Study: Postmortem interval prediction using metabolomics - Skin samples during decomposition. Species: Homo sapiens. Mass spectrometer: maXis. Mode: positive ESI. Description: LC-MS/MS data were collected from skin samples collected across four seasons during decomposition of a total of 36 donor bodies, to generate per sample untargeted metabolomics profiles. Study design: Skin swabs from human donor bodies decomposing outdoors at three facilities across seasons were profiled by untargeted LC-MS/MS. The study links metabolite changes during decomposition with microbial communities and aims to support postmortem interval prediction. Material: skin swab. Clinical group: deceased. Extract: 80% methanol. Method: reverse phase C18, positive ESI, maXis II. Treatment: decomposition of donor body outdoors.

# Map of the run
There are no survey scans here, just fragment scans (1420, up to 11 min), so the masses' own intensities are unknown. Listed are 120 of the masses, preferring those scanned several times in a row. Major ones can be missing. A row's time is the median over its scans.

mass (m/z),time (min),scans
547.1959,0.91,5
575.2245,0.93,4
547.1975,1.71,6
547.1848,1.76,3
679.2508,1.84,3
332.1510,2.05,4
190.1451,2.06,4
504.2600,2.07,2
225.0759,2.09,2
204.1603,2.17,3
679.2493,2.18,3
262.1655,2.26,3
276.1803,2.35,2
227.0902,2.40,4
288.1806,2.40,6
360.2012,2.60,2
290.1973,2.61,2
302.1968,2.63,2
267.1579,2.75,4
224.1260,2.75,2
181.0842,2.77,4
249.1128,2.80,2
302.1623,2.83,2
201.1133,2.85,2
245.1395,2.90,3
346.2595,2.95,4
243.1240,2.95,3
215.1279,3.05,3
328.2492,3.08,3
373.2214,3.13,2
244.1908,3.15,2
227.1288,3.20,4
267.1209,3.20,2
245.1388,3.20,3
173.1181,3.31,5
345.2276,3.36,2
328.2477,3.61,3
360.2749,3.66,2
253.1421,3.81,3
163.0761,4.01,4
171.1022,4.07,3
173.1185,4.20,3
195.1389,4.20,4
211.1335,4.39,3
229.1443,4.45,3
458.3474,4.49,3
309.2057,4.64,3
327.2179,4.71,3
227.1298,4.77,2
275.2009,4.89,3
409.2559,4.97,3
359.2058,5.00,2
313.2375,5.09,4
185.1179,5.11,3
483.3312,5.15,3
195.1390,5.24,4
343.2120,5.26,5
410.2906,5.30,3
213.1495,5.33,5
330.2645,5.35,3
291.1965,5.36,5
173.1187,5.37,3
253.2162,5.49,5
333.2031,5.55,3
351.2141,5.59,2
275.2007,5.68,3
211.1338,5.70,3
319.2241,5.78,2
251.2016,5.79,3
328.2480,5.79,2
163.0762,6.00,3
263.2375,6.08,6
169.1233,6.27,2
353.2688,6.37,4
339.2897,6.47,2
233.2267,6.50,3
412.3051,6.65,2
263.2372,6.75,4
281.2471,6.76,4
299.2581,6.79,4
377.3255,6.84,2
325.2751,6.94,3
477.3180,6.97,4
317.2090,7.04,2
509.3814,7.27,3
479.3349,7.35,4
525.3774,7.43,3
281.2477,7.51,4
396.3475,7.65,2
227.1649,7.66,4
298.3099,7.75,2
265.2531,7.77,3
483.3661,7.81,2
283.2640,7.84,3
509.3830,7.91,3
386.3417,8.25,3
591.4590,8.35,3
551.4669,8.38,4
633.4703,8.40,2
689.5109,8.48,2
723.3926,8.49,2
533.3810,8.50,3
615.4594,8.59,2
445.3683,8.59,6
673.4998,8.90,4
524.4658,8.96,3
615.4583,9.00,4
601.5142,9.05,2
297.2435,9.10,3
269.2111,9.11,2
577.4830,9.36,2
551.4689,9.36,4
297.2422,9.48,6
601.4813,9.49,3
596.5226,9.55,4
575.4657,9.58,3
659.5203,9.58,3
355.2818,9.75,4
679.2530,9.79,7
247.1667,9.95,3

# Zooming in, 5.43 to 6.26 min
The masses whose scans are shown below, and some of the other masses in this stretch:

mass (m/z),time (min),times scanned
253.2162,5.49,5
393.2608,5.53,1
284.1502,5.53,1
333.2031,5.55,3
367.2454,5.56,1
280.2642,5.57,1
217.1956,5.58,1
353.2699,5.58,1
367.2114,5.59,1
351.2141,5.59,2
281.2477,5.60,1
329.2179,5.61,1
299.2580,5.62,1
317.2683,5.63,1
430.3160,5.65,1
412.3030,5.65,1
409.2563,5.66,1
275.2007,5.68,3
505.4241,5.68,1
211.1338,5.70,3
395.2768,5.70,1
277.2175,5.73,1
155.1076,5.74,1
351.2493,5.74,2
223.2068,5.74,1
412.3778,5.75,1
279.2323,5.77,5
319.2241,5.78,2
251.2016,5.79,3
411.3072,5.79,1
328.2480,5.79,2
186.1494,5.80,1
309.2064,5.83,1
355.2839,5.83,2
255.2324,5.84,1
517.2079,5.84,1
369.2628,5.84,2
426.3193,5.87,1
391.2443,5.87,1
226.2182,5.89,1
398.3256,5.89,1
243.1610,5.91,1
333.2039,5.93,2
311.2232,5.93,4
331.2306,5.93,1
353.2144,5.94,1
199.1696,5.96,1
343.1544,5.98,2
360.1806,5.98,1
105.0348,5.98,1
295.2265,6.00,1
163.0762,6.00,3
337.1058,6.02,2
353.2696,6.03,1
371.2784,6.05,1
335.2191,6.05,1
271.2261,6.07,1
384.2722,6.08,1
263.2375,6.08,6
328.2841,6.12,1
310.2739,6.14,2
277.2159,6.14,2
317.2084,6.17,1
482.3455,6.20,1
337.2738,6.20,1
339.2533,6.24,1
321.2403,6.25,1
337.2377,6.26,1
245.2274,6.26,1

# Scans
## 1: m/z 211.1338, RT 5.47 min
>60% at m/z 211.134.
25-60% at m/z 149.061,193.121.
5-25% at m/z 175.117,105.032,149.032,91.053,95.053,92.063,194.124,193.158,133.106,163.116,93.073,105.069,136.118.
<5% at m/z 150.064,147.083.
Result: Tentative composition C12H19O3+.

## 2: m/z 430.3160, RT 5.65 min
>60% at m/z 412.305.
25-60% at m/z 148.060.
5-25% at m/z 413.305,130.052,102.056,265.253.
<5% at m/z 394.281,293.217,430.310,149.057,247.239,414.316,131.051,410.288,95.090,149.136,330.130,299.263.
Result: C23H44NO6+; most likely C23H43NO6 as [M+H]+. No structure assigned.
Annotated peaks:
- 412.305: C23H42NO5+ (H2O lost)
- 265.253: C18H33O+
- 148.060: C5H10NO4+
- 102.056: C4H8NO2+

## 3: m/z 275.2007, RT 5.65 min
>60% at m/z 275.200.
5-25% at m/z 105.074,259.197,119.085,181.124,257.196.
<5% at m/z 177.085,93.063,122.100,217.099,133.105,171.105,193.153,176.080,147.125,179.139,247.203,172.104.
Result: Tentative composition C18H27O2+. A better scan would help confirm this.

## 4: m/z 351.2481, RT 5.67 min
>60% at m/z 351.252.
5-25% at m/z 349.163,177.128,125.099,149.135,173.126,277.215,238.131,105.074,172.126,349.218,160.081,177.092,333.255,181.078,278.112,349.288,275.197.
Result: Tentative composition C21H35O4+. A better scan would help confirm this.

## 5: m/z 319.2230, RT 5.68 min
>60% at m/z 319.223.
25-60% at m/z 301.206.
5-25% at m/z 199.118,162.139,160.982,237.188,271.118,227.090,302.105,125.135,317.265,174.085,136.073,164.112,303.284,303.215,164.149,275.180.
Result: Tentative composition C18H32NaO3+. Another ion of the same compound would help confirm this. Much of the strong signal is not assigned to this ion.

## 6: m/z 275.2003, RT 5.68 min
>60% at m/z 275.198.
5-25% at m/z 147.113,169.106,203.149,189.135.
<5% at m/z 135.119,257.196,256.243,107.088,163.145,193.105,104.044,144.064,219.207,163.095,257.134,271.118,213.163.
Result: Tentative composition C18H27O2+. A better scan would help confirm this.

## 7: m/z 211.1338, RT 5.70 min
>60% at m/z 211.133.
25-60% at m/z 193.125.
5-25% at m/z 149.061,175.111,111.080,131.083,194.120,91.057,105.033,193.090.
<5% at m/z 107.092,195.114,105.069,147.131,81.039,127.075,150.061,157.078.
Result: Tentative composition C12H19O3+.

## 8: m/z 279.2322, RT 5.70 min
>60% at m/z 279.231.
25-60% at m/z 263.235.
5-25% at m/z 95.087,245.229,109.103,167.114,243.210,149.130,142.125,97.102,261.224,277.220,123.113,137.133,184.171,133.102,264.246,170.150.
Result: Tentative composition C18H31O2+.

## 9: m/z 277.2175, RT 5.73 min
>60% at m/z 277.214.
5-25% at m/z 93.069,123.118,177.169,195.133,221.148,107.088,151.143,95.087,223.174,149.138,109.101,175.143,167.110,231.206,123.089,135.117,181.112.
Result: Tentative composition C18H29O2+.

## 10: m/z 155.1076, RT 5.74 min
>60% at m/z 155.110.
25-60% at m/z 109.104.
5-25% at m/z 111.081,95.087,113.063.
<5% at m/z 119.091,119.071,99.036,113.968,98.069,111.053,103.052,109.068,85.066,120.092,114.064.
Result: Losses from the precursor: CH2O2 to 109.104, C2H4O2 to 95.087. Small ions: 95.087 C7H11+. No confident formula. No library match.

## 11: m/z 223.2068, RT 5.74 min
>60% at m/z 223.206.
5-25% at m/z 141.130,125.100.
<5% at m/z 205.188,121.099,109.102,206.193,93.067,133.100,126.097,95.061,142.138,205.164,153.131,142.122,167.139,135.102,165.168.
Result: Composition C15H27O+; not identified further. A better scan would help confirm this.

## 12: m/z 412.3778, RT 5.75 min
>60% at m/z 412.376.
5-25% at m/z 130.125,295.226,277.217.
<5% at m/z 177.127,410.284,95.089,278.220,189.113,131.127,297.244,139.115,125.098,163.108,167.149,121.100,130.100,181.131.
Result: Tentative composition C25H50NO3+. A better scan would help confirm this.

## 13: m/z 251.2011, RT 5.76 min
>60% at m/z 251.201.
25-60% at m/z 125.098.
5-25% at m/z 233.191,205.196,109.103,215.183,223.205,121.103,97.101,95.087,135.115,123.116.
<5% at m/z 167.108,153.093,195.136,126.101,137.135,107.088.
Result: Composition C16H27O2+; not identified further.
Annotated peaks:
- 251.201: precursor
- 233.191: C16H25O+ (H2O lost)
- 223.205: C15H27O+ (CO lost)
- 205.196: C15H25+ (CH2O2 lost)
- 195.136: C12H19O2+ (C4H8 lost)
- 167.108: C10H15O2+ (C6H12 lost)
- 153.093: C9H13O2+ (C7H14 lost)
- 123.116: C9H15+
- 121.103: C9H13+
- 109.103: C8H13+
- 97.101: C7H13+
- 95.087: C7H11+

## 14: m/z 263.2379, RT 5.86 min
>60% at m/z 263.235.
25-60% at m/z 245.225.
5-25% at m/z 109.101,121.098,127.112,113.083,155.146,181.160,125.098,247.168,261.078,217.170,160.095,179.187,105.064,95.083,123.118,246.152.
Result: Tentative composition C18H31O+. May be an in-source fragment.

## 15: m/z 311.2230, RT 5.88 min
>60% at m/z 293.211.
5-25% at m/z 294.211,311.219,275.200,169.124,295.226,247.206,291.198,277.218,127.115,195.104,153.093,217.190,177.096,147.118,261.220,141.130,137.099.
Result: C18H31O4+; most likely C18H30O4 as [M+H]+. No structure assigned.
Annotated peaks:
- 311.219: precursor
- 293.211: C18H29O3+ (H2O lost)
- 275.200: C18H27O2+ (2 H2O lost)
- 247.206: C17H27O+ (CH2O2 + H2O lost)
- 169.124: C10H17O2+
- 153.093: C9H13O2+
- 147.118: C11H15+

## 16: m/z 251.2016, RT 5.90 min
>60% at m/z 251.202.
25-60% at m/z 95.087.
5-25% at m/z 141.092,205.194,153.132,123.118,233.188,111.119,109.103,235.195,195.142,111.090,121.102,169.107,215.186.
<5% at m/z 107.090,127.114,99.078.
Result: Tentative composition C16H27O2+.
Annotated peaks:
- 251.202: precursor
- 233.188: C16H25O+ (H2O lost)
- 205.194: C15H25+ (CH2O2 lost)
- 141.092: C8H13O2+
- 123.118: C9H15+
- 121.102: C9H13+
- 95.087: C7H11+
Candidates for C16H26O2 [M+H]+, with the chance of each:
- caryophyllene formate, CC12CCCC(OC=O)(C1)C1CC(C)(C)C1CC2 0.14
- none of these 0.86

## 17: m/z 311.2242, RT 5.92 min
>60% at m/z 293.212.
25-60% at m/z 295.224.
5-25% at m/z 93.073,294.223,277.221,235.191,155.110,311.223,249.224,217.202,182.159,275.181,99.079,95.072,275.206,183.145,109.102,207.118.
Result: Composition C18H31O4+; not identified further. A better scan would help confirm this.

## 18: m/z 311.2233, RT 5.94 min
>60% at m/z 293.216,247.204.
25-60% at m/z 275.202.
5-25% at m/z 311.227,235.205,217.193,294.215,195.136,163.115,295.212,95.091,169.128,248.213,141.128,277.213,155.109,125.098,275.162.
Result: Composition C18H31O4+; not identified further. A better scan would help confirm this.

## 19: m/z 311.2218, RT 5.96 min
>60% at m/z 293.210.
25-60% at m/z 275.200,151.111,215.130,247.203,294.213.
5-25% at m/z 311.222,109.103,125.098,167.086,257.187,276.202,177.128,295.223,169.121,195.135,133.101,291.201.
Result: Composition C18H31O4+; not identified further.
Annotated peaks:
- 311.222: precursor
- 293.210: C18H29O3+ (H2O lost)
- 275.200: C18H27O2+ (2 H2O lost)
- 257.187: C18H25O+ (3 H2O lost)
- 215.130: C11H19O4+ (C7H12 lost)
- 177.128: C12H17O+
- 169.121: C10H17O2+
- 167.086: C13H11+
- 151.111: C10H15O+
- 133.101: C10H13+
- 109.103: C8H13+

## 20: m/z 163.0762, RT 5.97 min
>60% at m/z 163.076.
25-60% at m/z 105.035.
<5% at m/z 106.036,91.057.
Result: Composition C10H11O2+; not identified further. May be an in-source fragment.
Annotated peaks:
- 163.076: precursor
- 105.035: C7H5O+ (C3H6O lost)

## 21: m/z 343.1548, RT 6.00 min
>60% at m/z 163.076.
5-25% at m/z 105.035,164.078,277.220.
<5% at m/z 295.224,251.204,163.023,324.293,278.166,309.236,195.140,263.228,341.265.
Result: [M+H]+ of C20H22O5; best candidate, uncertain: Di(propylene glycol) dibenzoate, CC(COCC(C)OC(=O)c1ccccc1)OC(=O)c1ccccc1. Class: Benzene and substituted derivatives.
Annotated peaks:
- 163.076: C10H11O2+
- 105.035: C7H5O+
Candidates for C20H22O5 [M+H]+, with the chance of each:
- Di(propylene glycol) dibenzoate, CC(COCC(C)OC(=O)c1ccccc1)OC(=O)c1ccccc1 0.61
- 2-(2-benzoyloxypropoxy)propyl benzoate, CC(COC(=O)c1ccccc1)OCC(C)OC(=O)c1ccccc1 0.11
- 3-(3-benzoyloxypropoxy)propyl benzoate, O=C(OCCCOCCCOC(=O)c1ccccc1)c1ccccc1 0.10
- 2-(1-benzoyloxypropan-2-yloxy)propyl benzoate, CC(COC(=O)c1ccccc1)OC(C)COC(=O)c1ccccc1 0.09
- none of these 0.09

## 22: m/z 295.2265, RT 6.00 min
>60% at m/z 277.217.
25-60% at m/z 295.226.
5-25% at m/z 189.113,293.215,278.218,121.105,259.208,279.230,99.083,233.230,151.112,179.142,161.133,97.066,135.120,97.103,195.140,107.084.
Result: Composition C18H31O3+; not identified further.
Annotated peaks:
- 295.226: precursor
- 277.217: C18H29O2+ (H2O lost)
- 259.208: C18H27O+ (2 H2O lost)
- 195.140: C12H19O2+
- 179.142: C12H19O+
- 161.133: C12H17+
- 151.112: C10H15O+
- 107.084: C8H11+
- 97.103: C7H13+
- 97.066: C6H9O+

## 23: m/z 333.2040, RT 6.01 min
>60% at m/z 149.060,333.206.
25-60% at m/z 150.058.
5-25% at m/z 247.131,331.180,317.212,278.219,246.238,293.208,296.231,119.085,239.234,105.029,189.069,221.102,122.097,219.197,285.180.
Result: Tentative composition C18H30NaO4+. Another ion of the same compound would help confirm this.

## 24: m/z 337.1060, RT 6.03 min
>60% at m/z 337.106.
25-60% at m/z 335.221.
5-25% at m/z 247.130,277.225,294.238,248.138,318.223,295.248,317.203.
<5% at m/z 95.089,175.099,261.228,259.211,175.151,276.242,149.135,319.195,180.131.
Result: Tentative composition C18H18NaO5+. Another ion of the same compound would help confirm this.

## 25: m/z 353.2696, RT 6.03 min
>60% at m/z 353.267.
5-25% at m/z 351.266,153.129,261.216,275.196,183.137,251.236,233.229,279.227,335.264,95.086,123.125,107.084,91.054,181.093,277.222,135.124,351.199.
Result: Tentative composition C21H37O4+. The call may need more than this one scan.

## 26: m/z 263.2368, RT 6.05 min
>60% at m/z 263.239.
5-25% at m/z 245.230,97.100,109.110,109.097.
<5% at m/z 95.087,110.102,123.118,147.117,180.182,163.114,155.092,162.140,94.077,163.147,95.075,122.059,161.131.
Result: Composition C18H31O+; not identified further.

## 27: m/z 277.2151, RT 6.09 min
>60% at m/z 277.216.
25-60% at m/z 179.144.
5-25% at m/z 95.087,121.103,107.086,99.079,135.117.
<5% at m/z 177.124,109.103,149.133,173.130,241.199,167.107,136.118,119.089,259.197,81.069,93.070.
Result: Composition C18H29O2+; not identified further.
Annotated peaks:
- 277.216: precursor
- 179.144: C12H19O+ (C6H10O lost)
- 167.107: C10H15O2+
- 149.133: C11H17+
- 135.117: C10H15+
- 121.103: C9H13+
- 109.103: C8H13+
- 107.086: C8H11+
- 99.079: C6H11O+
- 93.070: C7H9+
- 81.069: C6H9+

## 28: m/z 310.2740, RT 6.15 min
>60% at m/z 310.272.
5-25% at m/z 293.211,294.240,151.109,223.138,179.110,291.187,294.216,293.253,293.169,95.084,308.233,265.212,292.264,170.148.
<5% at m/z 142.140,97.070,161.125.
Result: Tentative composition C19H36NO2+. A better scan would help confirm this.

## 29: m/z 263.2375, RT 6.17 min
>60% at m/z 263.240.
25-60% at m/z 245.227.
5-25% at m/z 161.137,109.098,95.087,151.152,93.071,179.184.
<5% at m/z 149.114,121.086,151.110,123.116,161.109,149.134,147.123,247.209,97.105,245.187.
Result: Tentative composition C18H31O+.
Annotated peaks:
- 263.240: precursor
- 245.227: C18H29+ (H2O lost)
- 151.110: C10H15O+
- 149.134: C11H17+
- 123.116: C9H15+
- 95.087: C7H11+
- 93.071: C7H9+

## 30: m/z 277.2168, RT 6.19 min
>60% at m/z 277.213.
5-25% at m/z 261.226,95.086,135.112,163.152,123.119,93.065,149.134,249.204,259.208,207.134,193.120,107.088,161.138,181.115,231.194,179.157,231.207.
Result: Losses from the precursor: H2O to 259.208. Small ions: 149.134 C11H17+, 95.086 C7H11+. No confident formula. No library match.

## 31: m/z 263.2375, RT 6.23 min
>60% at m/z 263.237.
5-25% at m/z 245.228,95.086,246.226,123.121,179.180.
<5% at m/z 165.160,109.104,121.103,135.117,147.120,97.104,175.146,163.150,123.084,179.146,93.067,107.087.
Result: Composition C18H31O+; not identified further. A better scan would help confirm this.
Annotated peaks:
- 263.237: precursor
- 245.228: C18H29+ (H2O lost)
- 179.180: C13H23+ (C5H8O lost)
- 163.150: C12H19+
- 135.117: C10H15+
- 121.103: C9H13+
- 107.087: C8H11+
- 95.086: C7H11+

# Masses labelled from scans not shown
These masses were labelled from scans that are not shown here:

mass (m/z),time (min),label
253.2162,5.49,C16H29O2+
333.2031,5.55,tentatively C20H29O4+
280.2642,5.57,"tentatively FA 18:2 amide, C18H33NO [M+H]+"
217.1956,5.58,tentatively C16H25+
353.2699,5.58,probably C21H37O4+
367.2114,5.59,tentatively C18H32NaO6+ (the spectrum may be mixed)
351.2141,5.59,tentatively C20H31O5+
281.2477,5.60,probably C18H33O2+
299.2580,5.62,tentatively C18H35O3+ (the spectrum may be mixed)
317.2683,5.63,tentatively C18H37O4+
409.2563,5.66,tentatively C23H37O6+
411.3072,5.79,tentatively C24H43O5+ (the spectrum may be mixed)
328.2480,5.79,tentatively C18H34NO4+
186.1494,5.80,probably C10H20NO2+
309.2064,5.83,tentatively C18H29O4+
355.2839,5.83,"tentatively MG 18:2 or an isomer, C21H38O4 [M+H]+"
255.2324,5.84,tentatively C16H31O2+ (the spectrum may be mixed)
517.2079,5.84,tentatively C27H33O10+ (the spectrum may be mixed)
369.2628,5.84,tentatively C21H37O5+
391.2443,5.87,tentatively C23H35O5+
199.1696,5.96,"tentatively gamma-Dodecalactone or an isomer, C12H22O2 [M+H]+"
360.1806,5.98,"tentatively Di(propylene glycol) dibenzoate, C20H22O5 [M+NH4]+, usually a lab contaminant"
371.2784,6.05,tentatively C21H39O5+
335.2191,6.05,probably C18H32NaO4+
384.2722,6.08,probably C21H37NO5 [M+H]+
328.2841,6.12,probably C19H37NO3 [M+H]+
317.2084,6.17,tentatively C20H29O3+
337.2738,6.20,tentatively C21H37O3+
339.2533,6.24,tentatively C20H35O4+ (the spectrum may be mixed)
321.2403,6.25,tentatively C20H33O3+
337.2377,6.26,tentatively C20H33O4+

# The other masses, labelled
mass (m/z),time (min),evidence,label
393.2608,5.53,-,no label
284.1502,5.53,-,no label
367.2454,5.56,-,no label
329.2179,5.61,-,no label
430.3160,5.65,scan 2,probably C23H43NO6 [M+H]+
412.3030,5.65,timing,probably [M+H-H2O]+ of the molecule that gives 430.3160 (C23H43NO6)
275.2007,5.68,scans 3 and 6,tentatively C18H27O2+
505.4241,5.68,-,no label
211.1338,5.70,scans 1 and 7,tentatively C12H19O3+
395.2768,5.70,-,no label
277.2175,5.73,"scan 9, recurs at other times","tentatively C18H29O2+ (perhaps background, or a peak's tail)"
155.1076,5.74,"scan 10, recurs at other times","no label (perhaps background, or a peak's tail)"
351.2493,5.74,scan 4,tentatively C21H35O4+
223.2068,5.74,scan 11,probably C15H27O+
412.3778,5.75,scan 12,tentatively C25H50NO3+
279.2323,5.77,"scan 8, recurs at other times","tentatively C18H31O2+ (perhaps background, or a peak's tail)"
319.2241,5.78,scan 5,tentatively C18H32NaO3+ (the spectrum may be mixed)
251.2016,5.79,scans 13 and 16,C16H27O2+
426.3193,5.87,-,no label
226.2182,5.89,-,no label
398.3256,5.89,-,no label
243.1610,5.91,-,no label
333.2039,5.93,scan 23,tentatively C18H30NaO4+
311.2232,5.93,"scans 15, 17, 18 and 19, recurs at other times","probably C18H30O4 [M+H]+ (perhaps background, or a peak's tail)"
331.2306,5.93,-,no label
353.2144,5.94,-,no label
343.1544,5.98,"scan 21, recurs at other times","tentatively Di(propylene glycol) dibenzoate, C20H22O5 [M+H]+, usually a lab contaminant (perhaps background, or a peak's tail)"
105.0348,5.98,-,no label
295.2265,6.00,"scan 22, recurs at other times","C18H31O3+ (perhaps background, or a peak's tail)"
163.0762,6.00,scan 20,C10H11O2+
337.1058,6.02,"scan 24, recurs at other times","tentatively C18H18NaO5+ (perhaps background, or a peak's tail)"
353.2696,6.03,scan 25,tentatively C21H37O4+
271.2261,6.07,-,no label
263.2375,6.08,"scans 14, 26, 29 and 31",tentatively C18H31O+
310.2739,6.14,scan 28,tentatively C19H36NO2+
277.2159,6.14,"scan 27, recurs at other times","C18H29O2+ (perhaps background, or a peak's tail)"
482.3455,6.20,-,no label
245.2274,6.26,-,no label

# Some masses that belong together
- At 5.65 min, 2 masses probably come from one molecule, C23H43NO6: 430.3160 [M+H]+ and 412.3030 [M+H-H2O]+.